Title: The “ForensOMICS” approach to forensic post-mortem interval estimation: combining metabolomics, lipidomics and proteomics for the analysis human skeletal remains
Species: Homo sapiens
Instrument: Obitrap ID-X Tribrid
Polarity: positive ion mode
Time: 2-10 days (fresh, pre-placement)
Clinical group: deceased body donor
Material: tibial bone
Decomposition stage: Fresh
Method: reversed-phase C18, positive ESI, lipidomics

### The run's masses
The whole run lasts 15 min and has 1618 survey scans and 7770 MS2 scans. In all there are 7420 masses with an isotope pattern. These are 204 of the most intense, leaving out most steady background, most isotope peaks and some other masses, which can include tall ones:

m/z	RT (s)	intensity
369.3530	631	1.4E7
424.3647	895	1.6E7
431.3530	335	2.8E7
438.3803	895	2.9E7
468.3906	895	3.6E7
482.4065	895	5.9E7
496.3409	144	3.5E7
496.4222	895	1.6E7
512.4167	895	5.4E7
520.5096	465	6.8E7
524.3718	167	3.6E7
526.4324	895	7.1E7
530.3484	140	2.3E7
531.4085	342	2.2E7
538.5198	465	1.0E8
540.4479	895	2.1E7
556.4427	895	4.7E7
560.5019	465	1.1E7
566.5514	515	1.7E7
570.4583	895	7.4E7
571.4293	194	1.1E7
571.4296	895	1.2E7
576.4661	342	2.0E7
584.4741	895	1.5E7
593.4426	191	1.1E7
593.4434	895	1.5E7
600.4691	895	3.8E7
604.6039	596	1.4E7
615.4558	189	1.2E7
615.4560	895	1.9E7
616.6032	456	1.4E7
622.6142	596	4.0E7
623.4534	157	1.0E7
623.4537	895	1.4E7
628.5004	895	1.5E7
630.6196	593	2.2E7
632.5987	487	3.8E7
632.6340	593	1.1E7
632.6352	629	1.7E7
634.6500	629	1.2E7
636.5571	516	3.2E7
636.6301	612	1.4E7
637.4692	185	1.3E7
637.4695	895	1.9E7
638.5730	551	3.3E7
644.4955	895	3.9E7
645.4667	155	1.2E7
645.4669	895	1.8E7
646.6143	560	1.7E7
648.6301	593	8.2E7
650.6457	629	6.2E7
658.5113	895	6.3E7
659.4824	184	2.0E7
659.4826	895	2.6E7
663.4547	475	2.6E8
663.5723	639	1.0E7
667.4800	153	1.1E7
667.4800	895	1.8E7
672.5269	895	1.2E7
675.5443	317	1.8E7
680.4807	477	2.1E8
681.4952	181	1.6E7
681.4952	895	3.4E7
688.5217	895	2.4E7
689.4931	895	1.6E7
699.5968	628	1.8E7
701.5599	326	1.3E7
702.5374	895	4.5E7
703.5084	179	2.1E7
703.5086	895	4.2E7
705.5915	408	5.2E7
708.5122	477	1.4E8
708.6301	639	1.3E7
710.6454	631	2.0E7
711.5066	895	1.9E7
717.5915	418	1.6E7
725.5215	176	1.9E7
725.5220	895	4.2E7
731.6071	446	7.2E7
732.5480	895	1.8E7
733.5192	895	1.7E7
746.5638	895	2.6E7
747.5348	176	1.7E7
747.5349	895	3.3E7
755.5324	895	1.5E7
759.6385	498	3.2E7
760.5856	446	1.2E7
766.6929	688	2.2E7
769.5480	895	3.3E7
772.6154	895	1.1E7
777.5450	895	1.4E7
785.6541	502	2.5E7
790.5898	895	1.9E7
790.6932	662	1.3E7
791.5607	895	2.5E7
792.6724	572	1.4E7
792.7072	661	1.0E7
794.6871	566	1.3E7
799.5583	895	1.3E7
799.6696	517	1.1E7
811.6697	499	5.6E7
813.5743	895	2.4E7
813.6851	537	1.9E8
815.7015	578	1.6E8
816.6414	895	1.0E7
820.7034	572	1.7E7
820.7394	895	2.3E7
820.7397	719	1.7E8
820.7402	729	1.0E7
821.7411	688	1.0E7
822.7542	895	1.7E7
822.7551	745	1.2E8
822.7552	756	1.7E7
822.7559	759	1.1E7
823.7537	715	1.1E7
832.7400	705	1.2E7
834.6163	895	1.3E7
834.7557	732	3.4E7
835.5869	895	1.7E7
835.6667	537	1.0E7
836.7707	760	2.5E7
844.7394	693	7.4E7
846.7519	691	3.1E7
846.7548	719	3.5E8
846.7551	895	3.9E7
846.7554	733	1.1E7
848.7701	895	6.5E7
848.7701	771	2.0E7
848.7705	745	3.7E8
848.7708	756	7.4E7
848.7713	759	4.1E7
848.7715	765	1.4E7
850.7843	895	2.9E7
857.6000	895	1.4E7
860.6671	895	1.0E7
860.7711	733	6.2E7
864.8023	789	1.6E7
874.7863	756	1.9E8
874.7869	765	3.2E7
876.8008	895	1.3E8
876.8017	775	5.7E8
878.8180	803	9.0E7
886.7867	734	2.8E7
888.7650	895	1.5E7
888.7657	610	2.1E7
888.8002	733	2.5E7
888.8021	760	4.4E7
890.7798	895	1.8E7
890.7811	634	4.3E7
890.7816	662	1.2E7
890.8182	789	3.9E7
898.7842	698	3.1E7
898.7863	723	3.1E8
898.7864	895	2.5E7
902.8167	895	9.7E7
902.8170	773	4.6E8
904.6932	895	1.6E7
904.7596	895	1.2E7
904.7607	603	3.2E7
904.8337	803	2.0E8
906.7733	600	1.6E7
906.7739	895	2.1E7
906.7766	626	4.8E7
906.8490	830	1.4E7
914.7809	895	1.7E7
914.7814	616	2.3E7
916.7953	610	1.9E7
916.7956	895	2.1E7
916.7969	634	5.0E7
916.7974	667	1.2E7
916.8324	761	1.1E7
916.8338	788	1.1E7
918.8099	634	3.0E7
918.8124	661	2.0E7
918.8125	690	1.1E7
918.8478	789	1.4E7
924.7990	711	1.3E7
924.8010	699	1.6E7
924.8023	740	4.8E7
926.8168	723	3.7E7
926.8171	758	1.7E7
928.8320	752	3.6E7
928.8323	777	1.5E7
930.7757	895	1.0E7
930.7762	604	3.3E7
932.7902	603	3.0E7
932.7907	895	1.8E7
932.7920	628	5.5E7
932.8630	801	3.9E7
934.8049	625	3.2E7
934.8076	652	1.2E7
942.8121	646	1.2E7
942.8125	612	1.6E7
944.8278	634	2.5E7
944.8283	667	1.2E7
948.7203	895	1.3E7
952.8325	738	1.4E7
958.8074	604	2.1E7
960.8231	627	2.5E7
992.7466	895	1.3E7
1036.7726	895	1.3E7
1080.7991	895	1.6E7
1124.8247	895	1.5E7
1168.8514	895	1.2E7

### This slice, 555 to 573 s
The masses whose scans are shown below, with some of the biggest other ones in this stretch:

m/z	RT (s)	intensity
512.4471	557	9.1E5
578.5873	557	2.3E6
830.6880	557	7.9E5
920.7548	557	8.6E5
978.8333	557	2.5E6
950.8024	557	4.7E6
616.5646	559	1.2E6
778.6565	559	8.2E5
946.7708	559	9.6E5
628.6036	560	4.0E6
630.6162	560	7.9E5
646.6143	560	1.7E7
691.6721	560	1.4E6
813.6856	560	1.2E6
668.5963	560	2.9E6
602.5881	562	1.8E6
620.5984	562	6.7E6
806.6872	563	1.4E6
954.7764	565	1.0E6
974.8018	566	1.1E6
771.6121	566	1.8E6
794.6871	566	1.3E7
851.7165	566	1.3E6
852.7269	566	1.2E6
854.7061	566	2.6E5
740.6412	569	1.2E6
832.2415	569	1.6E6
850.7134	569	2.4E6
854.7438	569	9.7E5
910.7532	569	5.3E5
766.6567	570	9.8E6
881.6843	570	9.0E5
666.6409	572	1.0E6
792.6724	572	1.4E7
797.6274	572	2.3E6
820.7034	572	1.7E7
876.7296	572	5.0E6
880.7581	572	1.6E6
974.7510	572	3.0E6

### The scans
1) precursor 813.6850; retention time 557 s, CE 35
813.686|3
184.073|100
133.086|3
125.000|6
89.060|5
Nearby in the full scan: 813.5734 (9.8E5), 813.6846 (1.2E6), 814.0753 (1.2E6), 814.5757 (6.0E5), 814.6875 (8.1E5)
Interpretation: Peaks explained: 184.073 C5H15NO4P+, 125.000 C2H6O4P+. C47H94N2O6P+; most likely C47H93N2O6P as [M+H]+. No structure assigned. Likely class: Sphingolipids.

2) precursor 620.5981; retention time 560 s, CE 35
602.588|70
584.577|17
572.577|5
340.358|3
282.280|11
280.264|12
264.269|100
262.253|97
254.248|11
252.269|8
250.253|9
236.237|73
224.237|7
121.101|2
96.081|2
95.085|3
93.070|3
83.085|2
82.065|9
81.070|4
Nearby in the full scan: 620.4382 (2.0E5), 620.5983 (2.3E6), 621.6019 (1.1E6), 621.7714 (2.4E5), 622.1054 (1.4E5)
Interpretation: Cer 40:2;O2, C40H77NO3, [M+H]+; ceramide by its class-specific fragments.

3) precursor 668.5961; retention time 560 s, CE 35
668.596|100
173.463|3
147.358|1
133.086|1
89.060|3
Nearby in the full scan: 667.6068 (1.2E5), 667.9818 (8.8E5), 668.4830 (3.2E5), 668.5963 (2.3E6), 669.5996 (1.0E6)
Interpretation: Lipid Cer 42:3;O2 (C42H79NO3, [M+Na]+); chains and positions are not fixed. This ion alone may not settle the call.

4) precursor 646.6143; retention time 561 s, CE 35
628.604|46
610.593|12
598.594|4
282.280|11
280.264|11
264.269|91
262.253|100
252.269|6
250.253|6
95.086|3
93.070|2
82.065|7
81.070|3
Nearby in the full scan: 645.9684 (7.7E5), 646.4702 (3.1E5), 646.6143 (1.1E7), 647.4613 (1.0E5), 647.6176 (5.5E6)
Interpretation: Elutes with scan 3, and together they fit one molecule, C42H79NO3, as [M+Na]+ there and [M+H]+ here. Assigned product ions: 628.604 C42H78NO2+, 264.269 C18H34N+, 262.253 C18H32N+. Cer 42:3;O2, C42H79NO3, [M+H]+; ceramide by its class-specific fragments.

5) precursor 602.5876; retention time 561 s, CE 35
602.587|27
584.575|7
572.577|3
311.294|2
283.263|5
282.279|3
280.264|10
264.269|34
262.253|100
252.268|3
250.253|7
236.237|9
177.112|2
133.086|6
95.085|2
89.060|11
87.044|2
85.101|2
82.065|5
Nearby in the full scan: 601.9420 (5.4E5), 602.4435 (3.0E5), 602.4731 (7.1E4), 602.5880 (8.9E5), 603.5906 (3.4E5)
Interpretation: Appears at about the same time as scan 2, and together they fit one molecule, C40H77NO3, as [M+H]+ there and [M+H-H2O]+ here. Peaks explained: 264.269 C18H34N+, 262.253 C18H32N+. Tentatively the lipid Cer 40:2;O2 (C40H77NO3, [M+H-H2O]+). The spectrum may be mixed.

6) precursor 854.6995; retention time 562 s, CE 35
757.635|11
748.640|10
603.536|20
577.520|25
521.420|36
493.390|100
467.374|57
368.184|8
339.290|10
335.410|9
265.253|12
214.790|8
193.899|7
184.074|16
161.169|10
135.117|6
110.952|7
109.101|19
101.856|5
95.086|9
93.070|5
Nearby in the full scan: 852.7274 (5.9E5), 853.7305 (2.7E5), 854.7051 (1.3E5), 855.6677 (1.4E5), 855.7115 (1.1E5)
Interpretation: By mass alone: 135.117 C10H15+, 109.101 C8H13+, 95.086 C7H11+, 93.070 C7H9+.

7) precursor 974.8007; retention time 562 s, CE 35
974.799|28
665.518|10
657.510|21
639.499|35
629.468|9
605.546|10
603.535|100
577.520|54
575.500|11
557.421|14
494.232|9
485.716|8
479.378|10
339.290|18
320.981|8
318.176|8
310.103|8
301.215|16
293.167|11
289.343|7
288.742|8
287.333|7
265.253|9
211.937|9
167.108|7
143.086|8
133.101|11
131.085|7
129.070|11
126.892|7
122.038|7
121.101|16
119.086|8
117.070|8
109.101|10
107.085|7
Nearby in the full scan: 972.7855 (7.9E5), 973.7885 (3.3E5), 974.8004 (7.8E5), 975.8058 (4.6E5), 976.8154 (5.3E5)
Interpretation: By mass alone: 129.070 C10H9+, 121.101 C9H13+, 119.086 C9H11+, 117.070 C9H9+, 109.101 C8H13+.

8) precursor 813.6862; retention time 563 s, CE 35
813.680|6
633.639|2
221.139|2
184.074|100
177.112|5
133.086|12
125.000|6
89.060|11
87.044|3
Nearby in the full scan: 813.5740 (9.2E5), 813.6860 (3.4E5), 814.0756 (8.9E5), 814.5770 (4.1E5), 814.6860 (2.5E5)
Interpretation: Assigned product ions: 184.074 C5H15NO4P+, 125.000 C2H6O4P+. Lipid SM 42:2;O2 (C47H93N2O6P, [M+H]+); chains and positions are not fixed.

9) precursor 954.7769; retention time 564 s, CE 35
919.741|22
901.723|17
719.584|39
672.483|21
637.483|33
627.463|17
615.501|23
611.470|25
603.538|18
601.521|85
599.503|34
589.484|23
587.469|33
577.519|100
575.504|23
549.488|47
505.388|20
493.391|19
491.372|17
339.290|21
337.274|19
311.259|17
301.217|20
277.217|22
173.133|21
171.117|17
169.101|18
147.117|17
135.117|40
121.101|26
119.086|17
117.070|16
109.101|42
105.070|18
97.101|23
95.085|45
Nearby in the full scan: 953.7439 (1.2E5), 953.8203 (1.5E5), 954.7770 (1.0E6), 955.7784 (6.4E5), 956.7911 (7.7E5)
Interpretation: Ion formula probably C57H105NNaO8+. This ion alone may not settle the call.

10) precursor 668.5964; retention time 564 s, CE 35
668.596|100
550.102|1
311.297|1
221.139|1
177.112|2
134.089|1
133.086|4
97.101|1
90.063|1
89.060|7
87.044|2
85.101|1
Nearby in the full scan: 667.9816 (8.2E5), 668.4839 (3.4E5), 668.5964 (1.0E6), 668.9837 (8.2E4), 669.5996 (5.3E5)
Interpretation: Lipid Cer 42:3;O2 (C42H79NO3, [M+Na]+); chains and positions are not fixed. This ion alone may not settle the call.

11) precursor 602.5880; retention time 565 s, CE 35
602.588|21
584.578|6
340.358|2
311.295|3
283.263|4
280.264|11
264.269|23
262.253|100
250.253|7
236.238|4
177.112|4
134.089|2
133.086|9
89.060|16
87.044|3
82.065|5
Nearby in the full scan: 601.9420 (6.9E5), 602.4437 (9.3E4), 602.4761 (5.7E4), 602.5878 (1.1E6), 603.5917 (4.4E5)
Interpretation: Appears at about the same time as scan 2, and together they fit one molecule, C40H77NO3, as [M+H]+ there and [M+H-H2O]+ here. The ion is then C40H76NO2+.

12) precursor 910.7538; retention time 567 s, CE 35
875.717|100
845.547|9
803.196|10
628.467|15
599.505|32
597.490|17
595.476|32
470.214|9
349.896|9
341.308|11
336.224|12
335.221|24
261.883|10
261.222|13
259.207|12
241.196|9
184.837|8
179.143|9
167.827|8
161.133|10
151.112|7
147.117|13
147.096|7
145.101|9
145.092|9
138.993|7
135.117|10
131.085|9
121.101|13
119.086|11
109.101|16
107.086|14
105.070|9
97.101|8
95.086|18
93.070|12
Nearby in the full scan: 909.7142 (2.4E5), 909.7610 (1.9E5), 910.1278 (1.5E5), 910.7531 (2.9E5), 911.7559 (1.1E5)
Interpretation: Composition C57H100NO7+; not identified further. Likely class: Glycerolipids. This scan alone may not settle the call.

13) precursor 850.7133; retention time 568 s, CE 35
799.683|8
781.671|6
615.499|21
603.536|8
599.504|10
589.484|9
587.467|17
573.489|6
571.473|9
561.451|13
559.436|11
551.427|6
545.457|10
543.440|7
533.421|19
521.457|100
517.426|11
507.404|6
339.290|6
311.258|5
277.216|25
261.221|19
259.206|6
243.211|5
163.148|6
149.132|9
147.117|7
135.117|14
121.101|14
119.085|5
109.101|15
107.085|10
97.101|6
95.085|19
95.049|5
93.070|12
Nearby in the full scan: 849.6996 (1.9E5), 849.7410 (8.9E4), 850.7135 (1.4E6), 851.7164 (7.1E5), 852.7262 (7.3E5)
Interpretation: Fragment formulas: 521.457 C33H61O4+, 277.216 C18H29O2+, 261.221 C18H29O+, 95.085 C7H11+. Ion formula probably C51H96NO8+.

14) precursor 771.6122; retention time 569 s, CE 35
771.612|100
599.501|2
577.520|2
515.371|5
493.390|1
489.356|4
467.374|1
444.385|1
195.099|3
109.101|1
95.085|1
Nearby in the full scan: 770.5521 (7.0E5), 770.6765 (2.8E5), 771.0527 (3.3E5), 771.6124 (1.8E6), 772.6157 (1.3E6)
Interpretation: Fragments: 577.520 C37H69O4+, 515.371 C30H52NaO5+, 195.099 C9H16NaO3+. Ion formula probably C46H84NaO7+.

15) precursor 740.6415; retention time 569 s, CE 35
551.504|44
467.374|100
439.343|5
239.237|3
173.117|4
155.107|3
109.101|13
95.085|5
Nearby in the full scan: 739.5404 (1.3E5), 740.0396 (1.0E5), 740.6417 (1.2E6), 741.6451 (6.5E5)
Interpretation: Assigned ions: 551.504 C35H67O4+, 467.374 C28H51O5+, 109.101 C8H13+. Ion formula probably C44H86NO7+.

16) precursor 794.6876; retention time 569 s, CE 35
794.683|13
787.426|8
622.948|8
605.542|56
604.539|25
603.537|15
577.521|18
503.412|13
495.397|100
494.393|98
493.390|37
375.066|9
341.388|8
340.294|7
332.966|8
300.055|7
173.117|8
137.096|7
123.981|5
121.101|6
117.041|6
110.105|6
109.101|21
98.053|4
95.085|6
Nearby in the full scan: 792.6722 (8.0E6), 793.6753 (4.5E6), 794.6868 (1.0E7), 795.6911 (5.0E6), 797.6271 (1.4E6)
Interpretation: Assigned ions: 603.537 C39H71O4+, 577.521 C37H69O4+, 493.390 C30H53O5+, 109.101 C8H13+. Ion formula probably C48H92NO7+.

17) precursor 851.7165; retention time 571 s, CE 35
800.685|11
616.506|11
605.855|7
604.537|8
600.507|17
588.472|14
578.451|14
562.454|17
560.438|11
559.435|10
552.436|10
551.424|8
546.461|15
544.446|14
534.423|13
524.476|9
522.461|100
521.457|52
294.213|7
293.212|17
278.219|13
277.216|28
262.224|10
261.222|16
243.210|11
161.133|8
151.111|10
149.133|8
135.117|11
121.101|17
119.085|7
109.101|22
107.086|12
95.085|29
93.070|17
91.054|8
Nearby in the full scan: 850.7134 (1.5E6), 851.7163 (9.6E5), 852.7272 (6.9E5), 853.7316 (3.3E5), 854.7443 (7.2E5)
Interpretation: Ion formula probably C51H96NO8+. The selected precursor is its M+1 isotope peak.

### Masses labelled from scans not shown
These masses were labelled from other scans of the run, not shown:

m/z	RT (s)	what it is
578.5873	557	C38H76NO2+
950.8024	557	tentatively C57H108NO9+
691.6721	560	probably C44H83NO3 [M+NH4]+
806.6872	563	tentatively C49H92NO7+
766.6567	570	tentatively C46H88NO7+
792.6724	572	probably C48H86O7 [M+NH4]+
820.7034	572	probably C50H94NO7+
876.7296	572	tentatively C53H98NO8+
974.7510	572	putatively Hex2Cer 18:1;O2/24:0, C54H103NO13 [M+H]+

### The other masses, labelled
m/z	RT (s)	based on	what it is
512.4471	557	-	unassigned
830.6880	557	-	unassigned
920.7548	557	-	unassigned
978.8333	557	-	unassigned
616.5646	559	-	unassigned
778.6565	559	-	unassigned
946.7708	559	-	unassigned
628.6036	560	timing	probably [M+H-H2O]+ of the molecule that gives 646.6143 (Cer 42:3;O2)
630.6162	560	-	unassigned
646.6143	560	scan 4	Cer 42:3;O2, C42H79NO3 [M+H]+
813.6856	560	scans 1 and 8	SM 42:2;O2, C47H93N2O6P [M+H]+
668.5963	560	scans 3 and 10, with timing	probably [M+Na]+ of the molecule that gives 646.6143 (Cer 42:3;O2)
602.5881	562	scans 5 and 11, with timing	probably [M+H-H2O]+ of the molecule that gives 620.5984 (Cer 40:2;O2)
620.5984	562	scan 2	Cer 40:2;O2, C40H77NO3 [M+H]+
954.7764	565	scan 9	tentatively C57H105NNaO8+
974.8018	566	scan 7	unassigned
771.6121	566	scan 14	tentatively C46H84NaO7+
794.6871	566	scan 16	tentatively C48H92NO7+
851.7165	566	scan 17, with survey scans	probably an isotope peak of 850.7134
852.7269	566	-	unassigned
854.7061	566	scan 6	unassigned
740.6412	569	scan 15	tentatively C44H86NO7+
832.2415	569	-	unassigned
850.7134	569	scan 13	tentatively C51H96NO8+
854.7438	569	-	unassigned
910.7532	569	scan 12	probably C57H100NO7+
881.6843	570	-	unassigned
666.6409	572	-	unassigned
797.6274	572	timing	probably [M+Na]+ of the molecule that gives 792.6724 (C48H86O7)
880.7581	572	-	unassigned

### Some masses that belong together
- At 560 s, 3 masses probably come from one molecule, Cer 42:3;O2 (C42H79NO3): 646.6143 [M+H]+, 668.5963 [M+Na]+ and 628.6036 [M+H-H2O]+.
- At 562 s, 2 masses probably come from one molecule, Cer 40:2;O2 (C40H77NO3): 620.5984 [M+H]+ and 602.5881 [M+H-H2O]+.
- At 572 s, 2 masses probably come from one molecule, C48H86O7: 792.6724 [M+NH4]+ and 797.6274 [M+Na]+.